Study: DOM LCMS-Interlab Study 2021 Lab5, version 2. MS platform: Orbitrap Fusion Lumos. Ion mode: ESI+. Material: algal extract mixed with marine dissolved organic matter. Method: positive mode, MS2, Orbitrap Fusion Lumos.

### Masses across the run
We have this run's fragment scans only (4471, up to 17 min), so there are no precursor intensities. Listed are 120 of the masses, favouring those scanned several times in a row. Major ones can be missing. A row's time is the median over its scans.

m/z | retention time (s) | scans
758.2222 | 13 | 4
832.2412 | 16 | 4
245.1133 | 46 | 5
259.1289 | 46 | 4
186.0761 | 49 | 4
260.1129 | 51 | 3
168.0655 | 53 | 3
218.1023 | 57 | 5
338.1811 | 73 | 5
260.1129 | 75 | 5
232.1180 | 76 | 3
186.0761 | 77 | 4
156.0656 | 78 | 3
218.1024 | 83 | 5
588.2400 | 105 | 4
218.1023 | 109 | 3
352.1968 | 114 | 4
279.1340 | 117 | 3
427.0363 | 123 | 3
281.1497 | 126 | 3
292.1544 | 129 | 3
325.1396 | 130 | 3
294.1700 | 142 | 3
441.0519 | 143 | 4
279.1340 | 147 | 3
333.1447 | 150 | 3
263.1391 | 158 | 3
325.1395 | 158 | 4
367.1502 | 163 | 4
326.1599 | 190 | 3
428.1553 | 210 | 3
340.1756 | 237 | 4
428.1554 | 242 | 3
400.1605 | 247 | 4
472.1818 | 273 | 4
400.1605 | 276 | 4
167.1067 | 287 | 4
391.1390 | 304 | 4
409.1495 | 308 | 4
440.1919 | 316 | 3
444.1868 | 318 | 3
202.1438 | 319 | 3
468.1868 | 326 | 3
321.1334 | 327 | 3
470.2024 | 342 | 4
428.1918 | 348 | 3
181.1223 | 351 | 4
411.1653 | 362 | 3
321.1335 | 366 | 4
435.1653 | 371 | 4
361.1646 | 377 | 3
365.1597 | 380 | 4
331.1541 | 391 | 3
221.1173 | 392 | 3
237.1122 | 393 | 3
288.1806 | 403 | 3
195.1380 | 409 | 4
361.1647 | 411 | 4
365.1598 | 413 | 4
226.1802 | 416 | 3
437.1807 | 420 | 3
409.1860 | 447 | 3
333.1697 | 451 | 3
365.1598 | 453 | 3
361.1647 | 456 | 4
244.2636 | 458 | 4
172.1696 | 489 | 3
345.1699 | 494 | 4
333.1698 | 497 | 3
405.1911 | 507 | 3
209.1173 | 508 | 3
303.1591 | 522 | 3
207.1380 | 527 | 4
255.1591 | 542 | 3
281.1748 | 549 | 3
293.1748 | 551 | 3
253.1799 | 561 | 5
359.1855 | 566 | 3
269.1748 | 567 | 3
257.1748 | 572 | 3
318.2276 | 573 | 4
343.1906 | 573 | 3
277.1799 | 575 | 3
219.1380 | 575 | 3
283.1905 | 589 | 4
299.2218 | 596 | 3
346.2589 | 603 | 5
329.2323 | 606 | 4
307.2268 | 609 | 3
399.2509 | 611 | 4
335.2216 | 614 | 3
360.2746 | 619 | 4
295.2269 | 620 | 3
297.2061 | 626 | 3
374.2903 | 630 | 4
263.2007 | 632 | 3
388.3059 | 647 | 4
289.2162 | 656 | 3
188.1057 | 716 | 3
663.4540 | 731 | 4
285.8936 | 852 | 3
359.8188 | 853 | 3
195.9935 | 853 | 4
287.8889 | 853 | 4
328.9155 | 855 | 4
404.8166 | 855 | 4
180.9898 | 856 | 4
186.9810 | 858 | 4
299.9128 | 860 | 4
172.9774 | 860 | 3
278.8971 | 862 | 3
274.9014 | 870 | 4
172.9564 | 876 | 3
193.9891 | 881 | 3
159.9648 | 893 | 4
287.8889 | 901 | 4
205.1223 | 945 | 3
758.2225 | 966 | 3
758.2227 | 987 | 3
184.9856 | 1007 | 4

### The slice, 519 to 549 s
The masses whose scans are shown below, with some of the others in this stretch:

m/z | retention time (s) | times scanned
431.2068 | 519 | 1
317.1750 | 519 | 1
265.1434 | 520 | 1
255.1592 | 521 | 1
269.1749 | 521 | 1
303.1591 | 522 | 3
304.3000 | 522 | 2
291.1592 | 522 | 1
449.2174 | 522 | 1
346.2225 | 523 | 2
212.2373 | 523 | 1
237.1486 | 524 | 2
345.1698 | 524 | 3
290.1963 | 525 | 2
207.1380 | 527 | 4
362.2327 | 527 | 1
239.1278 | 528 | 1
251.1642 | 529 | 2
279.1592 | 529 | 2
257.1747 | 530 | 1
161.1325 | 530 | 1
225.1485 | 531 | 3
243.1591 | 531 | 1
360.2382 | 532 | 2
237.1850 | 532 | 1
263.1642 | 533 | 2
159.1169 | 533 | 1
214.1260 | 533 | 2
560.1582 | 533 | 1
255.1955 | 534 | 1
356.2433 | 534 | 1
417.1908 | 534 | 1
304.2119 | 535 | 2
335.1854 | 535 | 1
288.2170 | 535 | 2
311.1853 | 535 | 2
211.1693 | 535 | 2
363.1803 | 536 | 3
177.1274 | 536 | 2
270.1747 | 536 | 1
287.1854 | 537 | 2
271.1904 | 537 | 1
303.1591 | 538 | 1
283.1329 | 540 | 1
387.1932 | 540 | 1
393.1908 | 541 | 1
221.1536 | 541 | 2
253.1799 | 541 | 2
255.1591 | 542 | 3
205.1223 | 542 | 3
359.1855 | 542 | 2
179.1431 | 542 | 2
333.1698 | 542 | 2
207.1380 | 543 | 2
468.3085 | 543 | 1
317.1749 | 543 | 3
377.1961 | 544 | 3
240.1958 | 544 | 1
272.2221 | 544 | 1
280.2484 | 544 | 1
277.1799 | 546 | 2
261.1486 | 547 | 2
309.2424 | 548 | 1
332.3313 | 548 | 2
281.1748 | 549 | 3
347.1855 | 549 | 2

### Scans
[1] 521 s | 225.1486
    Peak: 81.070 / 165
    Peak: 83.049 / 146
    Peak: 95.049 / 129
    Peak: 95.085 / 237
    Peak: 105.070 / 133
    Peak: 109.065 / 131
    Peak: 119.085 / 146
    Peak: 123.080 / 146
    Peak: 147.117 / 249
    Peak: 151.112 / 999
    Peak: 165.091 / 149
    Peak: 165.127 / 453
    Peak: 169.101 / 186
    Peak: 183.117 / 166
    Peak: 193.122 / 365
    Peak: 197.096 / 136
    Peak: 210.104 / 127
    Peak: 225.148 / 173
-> Ion C13H21O3+, likely [M+H]+ of C13H20O3; structure open. Confidence 0.96.

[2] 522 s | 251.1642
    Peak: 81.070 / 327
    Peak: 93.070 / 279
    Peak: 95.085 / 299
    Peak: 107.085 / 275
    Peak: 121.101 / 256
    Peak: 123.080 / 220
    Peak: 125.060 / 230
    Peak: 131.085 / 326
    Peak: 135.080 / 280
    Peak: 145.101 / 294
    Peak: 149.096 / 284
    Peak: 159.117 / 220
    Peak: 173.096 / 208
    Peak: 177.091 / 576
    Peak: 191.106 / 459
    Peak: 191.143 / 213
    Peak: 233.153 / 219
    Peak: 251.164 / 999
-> Composition C15H23O3+; not identified further. Confidence 1.00.

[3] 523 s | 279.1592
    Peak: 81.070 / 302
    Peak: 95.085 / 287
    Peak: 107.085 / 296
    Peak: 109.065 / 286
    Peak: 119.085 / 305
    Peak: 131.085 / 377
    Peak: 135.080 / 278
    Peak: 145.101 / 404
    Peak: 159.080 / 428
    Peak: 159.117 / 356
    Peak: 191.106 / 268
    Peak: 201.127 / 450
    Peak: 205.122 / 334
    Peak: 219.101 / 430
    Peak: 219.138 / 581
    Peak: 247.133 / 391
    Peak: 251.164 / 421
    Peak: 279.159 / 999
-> Composition C16H23O4+; not identified further. Confidence 1.00.

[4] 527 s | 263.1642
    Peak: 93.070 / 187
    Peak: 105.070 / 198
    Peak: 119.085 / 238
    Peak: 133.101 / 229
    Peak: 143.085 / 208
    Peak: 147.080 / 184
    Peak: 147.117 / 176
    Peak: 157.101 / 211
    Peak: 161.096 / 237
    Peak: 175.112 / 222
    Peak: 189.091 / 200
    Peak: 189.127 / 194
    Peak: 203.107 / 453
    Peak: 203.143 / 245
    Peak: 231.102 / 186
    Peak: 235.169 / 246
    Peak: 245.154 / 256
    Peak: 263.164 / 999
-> Composition C16H23O3+; not identified further. Confidence 1.00.

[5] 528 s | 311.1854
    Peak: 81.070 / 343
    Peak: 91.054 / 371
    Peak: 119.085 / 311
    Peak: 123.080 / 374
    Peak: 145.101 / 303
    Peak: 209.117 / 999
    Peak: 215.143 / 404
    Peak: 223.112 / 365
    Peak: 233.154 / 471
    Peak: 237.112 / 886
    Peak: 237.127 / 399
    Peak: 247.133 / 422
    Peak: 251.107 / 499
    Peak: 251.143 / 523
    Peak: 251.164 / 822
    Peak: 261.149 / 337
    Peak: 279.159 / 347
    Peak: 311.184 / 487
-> Composition C17H27O5+; not identified further. Confidence 0.95.

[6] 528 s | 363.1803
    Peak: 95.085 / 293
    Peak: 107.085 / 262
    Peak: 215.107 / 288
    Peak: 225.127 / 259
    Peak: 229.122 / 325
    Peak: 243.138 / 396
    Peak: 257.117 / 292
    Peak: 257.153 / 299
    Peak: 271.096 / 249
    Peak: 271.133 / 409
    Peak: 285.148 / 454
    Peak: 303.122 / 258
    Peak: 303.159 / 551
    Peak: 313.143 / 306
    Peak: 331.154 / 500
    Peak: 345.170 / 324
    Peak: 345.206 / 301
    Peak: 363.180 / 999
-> Peaks explained: 331.154 C19H23O5+, 303.159 C18H23O4+, 285.148 C18H21O3+, 271.133 C17H19O3+, 243.138 C16H19O2+, 229.122 C15H17O2+. Ion C20H27O6+, likely [M+H]+ of C20H26O6; structure open. Confidence 0.87.

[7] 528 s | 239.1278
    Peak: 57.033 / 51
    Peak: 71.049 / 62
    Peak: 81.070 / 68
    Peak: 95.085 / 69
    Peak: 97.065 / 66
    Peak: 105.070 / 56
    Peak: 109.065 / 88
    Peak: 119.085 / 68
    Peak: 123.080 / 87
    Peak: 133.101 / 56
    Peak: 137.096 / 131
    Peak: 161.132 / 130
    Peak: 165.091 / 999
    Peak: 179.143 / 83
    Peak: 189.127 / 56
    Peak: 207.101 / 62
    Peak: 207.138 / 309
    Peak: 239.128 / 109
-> Ion C13H19O4+, likely [M+H]+ of C13H18O4; structure open. Confidence 0.83.

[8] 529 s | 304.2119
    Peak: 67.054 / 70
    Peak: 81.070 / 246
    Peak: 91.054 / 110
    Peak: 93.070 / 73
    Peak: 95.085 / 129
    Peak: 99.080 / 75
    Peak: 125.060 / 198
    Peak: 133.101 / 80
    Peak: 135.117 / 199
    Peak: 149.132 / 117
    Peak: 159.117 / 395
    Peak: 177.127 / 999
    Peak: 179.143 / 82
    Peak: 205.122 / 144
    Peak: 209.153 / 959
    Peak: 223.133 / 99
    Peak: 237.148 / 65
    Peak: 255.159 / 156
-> Assigned product ions: 209.153 C13H21O2+, 177.127 C12H17O+, 159.117 C12H15+, 81.070 C6H9+. Composition C15H30NO5+; not identified further. Confidence 1.00.

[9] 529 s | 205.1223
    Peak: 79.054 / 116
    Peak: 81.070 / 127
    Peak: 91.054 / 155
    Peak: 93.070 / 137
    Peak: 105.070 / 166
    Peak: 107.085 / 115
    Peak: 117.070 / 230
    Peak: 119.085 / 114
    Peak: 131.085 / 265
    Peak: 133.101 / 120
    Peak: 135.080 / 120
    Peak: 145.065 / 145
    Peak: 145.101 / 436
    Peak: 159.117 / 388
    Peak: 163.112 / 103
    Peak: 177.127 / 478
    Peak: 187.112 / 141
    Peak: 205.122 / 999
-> Fragment formulas: 177.127 C12H17O+, 159.117 C12H15+, 145.101 C11H13+. Composition C13H17O2+; not identified further. Confidence 1.00.

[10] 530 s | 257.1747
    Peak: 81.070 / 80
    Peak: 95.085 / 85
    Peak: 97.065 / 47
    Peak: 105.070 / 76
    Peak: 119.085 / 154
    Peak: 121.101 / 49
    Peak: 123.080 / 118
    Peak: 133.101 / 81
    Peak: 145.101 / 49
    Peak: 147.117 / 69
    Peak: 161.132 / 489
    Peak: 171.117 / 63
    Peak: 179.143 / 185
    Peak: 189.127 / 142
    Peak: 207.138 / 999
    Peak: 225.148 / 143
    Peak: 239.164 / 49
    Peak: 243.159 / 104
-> Ion C14H25O4+, likely [M+H]+ of C14H24O4; structure open. Confidence 0.97.

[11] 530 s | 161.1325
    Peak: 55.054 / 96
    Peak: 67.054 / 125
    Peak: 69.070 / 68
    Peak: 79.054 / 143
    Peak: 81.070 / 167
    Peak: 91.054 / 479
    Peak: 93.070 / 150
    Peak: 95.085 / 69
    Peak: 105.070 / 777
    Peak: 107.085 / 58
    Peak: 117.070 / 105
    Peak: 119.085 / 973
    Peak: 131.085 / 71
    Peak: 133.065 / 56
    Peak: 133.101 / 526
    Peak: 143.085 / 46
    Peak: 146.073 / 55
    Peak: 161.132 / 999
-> Composition C12H17+; not identified further. Confidence 0.99.

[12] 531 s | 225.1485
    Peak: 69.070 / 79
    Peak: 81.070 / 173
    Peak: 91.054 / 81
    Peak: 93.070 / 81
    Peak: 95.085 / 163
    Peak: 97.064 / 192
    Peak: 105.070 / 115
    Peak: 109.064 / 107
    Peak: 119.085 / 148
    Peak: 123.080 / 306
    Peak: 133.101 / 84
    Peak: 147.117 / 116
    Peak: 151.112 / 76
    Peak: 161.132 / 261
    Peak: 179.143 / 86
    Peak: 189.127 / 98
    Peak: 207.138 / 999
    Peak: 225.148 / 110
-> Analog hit: FA 18:2;O3 | [M+H-2H2O]+ | delta -68.0626 | -C5H8. Ion formula C13H21O3+. Treat the relationship as a lead only.

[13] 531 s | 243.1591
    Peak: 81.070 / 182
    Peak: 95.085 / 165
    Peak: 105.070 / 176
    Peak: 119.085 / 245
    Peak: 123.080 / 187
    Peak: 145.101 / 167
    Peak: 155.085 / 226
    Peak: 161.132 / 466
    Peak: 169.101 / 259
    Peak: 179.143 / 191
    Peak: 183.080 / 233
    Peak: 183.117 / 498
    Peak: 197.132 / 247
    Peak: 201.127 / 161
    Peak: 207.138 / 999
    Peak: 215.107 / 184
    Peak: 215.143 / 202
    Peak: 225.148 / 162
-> Composition C13H23O4+; not identified further. Confidence 0.98.

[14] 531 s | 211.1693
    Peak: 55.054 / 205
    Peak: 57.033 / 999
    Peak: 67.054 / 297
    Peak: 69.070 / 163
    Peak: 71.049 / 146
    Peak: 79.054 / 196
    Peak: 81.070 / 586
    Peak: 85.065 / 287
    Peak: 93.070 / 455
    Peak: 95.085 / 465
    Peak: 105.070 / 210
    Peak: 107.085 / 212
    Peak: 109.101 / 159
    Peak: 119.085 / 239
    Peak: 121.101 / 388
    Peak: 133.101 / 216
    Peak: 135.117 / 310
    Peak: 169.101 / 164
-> Composition C13H23O2+; not identified further. Confidence 1.00.

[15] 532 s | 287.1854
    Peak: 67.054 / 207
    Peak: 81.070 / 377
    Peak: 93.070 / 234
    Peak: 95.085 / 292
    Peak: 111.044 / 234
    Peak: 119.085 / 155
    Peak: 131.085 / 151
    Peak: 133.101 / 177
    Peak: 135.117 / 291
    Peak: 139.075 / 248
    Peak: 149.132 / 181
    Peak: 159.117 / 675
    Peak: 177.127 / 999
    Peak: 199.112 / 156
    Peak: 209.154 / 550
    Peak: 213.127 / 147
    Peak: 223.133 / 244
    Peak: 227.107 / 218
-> Ion C15H27O5+, likely [M+H]+ of C15H26O5; structure open. Confidence 0.97.

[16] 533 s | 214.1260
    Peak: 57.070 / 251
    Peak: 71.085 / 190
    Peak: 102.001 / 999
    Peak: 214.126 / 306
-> Fragment formulas: 102.001 C3H4NOS+, 71.085 C5H11+, 57.070 C4H9+. [M+H]+ of C11H19NOS: Octhilinone, CCCCCCCCn1sccc1=O. Confidence 0.97.
Structure candidates for C11H19NOS [M+H]+, most likely first:
- Octhilinone, CCCCCCCCn1sccc1=O (0.97)
- other (0.03)

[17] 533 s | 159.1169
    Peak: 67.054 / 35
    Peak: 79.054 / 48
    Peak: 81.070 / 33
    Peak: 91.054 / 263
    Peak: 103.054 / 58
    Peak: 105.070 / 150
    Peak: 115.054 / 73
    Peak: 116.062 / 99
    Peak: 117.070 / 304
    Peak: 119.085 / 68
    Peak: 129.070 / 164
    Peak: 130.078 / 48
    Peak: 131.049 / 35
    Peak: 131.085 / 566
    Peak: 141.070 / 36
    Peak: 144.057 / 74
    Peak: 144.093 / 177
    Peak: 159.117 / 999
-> Assigned product ions: 131.085 C10H11+, 117.070 C9H9+, 91.054 C7H7+. Composition C12H15+; not identified further. Confidence 1.00.

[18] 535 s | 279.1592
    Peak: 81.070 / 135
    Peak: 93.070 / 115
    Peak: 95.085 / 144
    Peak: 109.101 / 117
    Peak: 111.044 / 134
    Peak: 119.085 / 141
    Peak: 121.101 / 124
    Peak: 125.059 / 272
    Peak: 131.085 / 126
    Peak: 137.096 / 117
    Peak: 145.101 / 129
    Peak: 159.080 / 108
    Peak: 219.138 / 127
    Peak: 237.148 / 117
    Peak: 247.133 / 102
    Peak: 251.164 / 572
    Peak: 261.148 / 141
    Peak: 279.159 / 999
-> Peaks explained: 251.164 C15H23O3+, 125.059 C7H9O2+, 95.085 C7H11+. Composition C16H23O4+; not identified further. Confidence 1.00.

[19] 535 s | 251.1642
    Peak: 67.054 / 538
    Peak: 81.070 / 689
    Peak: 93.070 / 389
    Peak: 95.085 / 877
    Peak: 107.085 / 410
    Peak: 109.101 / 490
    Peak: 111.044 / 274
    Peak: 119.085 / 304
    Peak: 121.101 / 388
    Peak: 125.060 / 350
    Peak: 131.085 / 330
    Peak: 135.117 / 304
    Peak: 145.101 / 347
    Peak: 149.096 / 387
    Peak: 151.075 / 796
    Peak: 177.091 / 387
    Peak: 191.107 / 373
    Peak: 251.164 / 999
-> Assigned product ions: 151.075 C9H11O2+, 95.085 C7H11+. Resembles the [M+H-H2O]+ spectrum of 2-Methyl-6-methylidene-9-propan-2-yl-11-oxatricyclo[6.2.1.01,5]undecan-8-ol (C=C1CC2(O)OC3(CC2C(C)C)C(C)CCC13, m/z 219.1743); the precursor differs by +O2. That gives C15H23O3+. Treat the relationship as a lead only.

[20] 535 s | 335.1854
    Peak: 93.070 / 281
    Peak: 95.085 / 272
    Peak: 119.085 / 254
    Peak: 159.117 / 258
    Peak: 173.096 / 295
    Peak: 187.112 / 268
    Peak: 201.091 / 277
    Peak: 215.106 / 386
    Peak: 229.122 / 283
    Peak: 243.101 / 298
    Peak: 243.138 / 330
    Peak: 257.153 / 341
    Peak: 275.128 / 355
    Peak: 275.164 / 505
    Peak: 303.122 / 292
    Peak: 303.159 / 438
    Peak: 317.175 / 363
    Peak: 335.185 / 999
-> Composition C19H27O5+; not identified further. Confidence 1.00.

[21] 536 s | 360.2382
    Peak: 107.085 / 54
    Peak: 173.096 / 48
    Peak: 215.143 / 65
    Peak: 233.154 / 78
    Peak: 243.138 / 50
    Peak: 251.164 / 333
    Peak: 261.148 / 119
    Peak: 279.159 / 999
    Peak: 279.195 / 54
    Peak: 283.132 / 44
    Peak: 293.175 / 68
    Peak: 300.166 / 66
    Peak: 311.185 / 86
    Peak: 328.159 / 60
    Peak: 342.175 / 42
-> Ion C18H34NO6+, likely [M+NH4]+ of C18H30O6; structure open. Confidence 0.95.

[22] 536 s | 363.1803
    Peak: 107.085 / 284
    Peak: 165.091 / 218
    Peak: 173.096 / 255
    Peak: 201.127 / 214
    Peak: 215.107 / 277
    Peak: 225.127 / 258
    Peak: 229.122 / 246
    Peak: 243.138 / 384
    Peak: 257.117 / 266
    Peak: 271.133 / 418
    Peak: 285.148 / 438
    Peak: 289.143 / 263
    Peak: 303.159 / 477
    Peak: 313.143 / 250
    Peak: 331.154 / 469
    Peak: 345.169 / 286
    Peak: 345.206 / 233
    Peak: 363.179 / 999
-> Ion C20H27O6+, likely [M+H]+ of C20H26O6; structure open. Confidence 0.81.

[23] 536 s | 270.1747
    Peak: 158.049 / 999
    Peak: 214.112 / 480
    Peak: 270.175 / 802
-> Ion C12H24N5S+, likely [M+H]+ of C12H23N5S; structure open. Confidence 1.00. Class: Triazines.
Structure candidates for C12H23N5S [M+H]+, most likely first:
- CSc1nc(NC(C)(C)C)nc(NC(C)(C)C)n1 (0.48)
- other (0.52)

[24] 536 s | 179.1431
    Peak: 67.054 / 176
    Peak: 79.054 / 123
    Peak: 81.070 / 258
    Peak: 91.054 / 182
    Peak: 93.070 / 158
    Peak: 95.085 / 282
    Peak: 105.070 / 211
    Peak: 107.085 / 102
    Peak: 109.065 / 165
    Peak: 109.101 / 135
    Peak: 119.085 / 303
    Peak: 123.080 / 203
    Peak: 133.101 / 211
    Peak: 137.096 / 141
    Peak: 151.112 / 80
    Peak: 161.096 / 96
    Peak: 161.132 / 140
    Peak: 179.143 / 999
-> Composition C12H19O+; not identified further. Confidence 1.00.

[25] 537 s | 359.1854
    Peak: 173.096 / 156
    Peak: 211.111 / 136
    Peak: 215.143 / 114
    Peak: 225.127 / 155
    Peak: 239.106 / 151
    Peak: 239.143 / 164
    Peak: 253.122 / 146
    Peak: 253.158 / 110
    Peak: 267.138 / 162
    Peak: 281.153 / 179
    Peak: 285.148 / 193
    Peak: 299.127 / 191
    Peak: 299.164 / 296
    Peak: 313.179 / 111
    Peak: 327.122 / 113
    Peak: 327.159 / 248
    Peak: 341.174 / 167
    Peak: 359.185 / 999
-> Composition C21H27O5+; not identified further. Confidence 0.99.

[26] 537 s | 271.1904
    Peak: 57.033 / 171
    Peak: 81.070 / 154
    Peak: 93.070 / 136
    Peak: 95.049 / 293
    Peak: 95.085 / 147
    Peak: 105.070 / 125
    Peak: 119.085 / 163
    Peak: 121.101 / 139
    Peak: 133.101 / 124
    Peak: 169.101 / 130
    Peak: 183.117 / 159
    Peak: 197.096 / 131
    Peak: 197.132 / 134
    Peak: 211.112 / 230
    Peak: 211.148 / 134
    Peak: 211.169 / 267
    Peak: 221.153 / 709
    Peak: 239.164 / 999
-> Ion C15H27O4+, likely [M+H]+ of C15H26O4; structure open. Confidence 0.94.

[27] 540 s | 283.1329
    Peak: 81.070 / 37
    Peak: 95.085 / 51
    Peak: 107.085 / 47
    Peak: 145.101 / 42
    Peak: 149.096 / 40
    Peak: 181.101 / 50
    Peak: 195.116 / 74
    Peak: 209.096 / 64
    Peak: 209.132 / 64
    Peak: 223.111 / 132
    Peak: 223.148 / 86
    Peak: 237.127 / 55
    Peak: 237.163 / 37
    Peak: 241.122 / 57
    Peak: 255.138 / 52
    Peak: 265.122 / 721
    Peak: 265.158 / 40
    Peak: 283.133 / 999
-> Assigned product ions: 265.122 C18H17O2+, 223.111 C16H15O+, 195.116 C15H15+. Composition C18H19O3+; not identified further. Confidence 1.00.

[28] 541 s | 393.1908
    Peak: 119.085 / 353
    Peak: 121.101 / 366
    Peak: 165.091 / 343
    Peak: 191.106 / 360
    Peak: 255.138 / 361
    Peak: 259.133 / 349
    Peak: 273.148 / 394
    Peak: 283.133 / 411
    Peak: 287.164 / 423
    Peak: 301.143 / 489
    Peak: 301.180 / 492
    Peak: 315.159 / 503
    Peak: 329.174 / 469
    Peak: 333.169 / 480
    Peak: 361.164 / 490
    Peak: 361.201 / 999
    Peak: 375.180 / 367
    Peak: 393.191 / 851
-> Mass differences fit H2O to 375.180, CH4O to 361.164, C2H4O2 to 333.169, CH2O2 + H2O to 329.174. Fragments: 361.164 C20H25O6+, 315.159 C19H23O4+, 301.180 C19H25O3+. Composition C21H29O7+; not identified further. Confidence 0.99.

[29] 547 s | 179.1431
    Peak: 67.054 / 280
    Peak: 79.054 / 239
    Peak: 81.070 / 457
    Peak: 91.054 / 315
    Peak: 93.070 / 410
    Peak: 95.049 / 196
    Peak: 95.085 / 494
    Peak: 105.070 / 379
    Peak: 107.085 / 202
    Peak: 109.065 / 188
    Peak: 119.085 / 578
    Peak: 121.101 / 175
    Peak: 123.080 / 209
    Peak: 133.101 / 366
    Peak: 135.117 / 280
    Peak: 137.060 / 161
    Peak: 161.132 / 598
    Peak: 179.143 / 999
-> Peaks explained: 161.132 C12H17+, 119.085 C9H11+. Composition C12H19O+; not identified further. Confidence 1.00.

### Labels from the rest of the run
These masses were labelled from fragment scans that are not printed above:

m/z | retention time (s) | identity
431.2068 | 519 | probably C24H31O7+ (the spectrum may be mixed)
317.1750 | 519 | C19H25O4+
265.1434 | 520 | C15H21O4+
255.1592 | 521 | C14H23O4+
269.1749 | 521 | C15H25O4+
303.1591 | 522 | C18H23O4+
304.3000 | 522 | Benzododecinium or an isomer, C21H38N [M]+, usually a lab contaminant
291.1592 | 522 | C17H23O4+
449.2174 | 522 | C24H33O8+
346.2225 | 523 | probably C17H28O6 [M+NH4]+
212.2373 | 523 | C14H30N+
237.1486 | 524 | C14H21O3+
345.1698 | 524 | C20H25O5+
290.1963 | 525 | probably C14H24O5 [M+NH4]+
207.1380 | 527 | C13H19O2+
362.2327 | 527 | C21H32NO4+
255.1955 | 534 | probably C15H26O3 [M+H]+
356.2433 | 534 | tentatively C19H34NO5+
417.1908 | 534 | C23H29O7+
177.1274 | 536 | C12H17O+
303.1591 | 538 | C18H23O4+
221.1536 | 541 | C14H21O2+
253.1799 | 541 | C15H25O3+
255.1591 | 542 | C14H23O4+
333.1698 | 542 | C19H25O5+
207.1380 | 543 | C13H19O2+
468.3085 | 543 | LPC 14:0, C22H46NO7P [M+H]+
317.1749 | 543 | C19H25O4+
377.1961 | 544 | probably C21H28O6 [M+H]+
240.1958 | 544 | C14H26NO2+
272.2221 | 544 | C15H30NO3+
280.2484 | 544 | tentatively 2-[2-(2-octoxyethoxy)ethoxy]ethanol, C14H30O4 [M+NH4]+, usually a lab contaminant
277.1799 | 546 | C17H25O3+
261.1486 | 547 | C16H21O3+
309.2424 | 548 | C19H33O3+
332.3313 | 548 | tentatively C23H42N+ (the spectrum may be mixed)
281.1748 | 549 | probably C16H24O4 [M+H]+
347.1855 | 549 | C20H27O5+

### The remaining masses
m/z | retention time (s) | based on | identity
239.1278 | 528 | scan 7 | probably C13H18O4 [M+H]+
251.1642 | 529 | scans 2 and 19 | C15H23O3+
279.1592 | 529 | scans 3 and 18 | C16H23O4+
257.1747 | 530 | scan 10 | probably C14H24O4 [M+H]+
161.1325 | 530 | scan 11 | C12H17+
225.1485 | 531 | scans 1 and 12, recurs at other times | probably C13H20O3 [M+H]+ (perhaps background, or a peak's tail)
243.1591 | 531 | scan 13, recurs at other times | C13H23O4+ (perhaps background, or a peak's tail)
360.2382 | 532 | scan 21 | probably C18H30O6 [M+NH4]+
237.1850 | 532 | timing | probably [M+H-H2O]+ of the molecule that gives 255.1955 (C15H26O3)
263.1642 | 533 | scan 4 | C16H23O3+
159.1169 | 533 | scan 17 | C12H15+
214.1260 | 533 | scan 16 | Octhilinone, C11H19NOS [M+H]+, usually a lab contaminant
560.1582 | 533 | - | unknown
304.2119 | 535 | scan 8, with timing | probably [M+NH4]+ of the molecule that gives 287.1854 (C15H26O5)
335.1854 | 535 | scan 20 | C19H27O5+
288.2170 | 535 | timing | probably [M+NH4]+ of the molecule that gives 271.1904 (C15H26O4)
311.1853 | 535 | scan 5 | C17H27O5+
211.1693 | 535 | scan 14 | C13H23O2+
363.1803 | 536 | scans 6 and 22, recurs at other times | probably C20H26O6 [M+H]+ (perhaps background, or a peak's tail)
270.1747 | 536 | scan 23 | probably C12H23N5S [M+H]+
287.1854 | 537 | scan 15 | probably C15H26O5 [M+H]+
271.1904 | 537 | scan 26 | probably C15H26O4 [M+H]+
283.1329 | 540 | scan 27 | C18H19O3+
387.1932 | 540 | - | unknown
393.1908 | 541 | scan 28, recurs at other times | C21H29O7+ (perhaps background, or a peak's tail)
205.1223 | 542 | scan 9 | C13H17O2+
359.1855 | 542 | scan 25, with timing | probably [M+H-H2O]+ of the molecule that gives 377.1961 (C21H28O6)
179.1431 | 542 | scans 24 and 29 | C12H19O+

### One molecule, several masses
- At 534 s, 2 masses probably come from one molecule, C15H26O3: 255.1955 [M+H]+ and 237.1850 [M+H-H2O]+.
- At 537 s, 2 masses probably come from one molecule, C15H26O5: 287.1854 [M+H]+ and 304.2119 [M+NH4]+.
- At 537 s, 2 masses probably come from one molecule, C15H26O4: 271.1904 [M+H]+ and 288.2170 [M+NH4]+.
- At 544 s, 2 masses probably come from one molecule, C21H28O6: 377.1961 [M+H]+ and 359.1855 [M+H-H2O]+.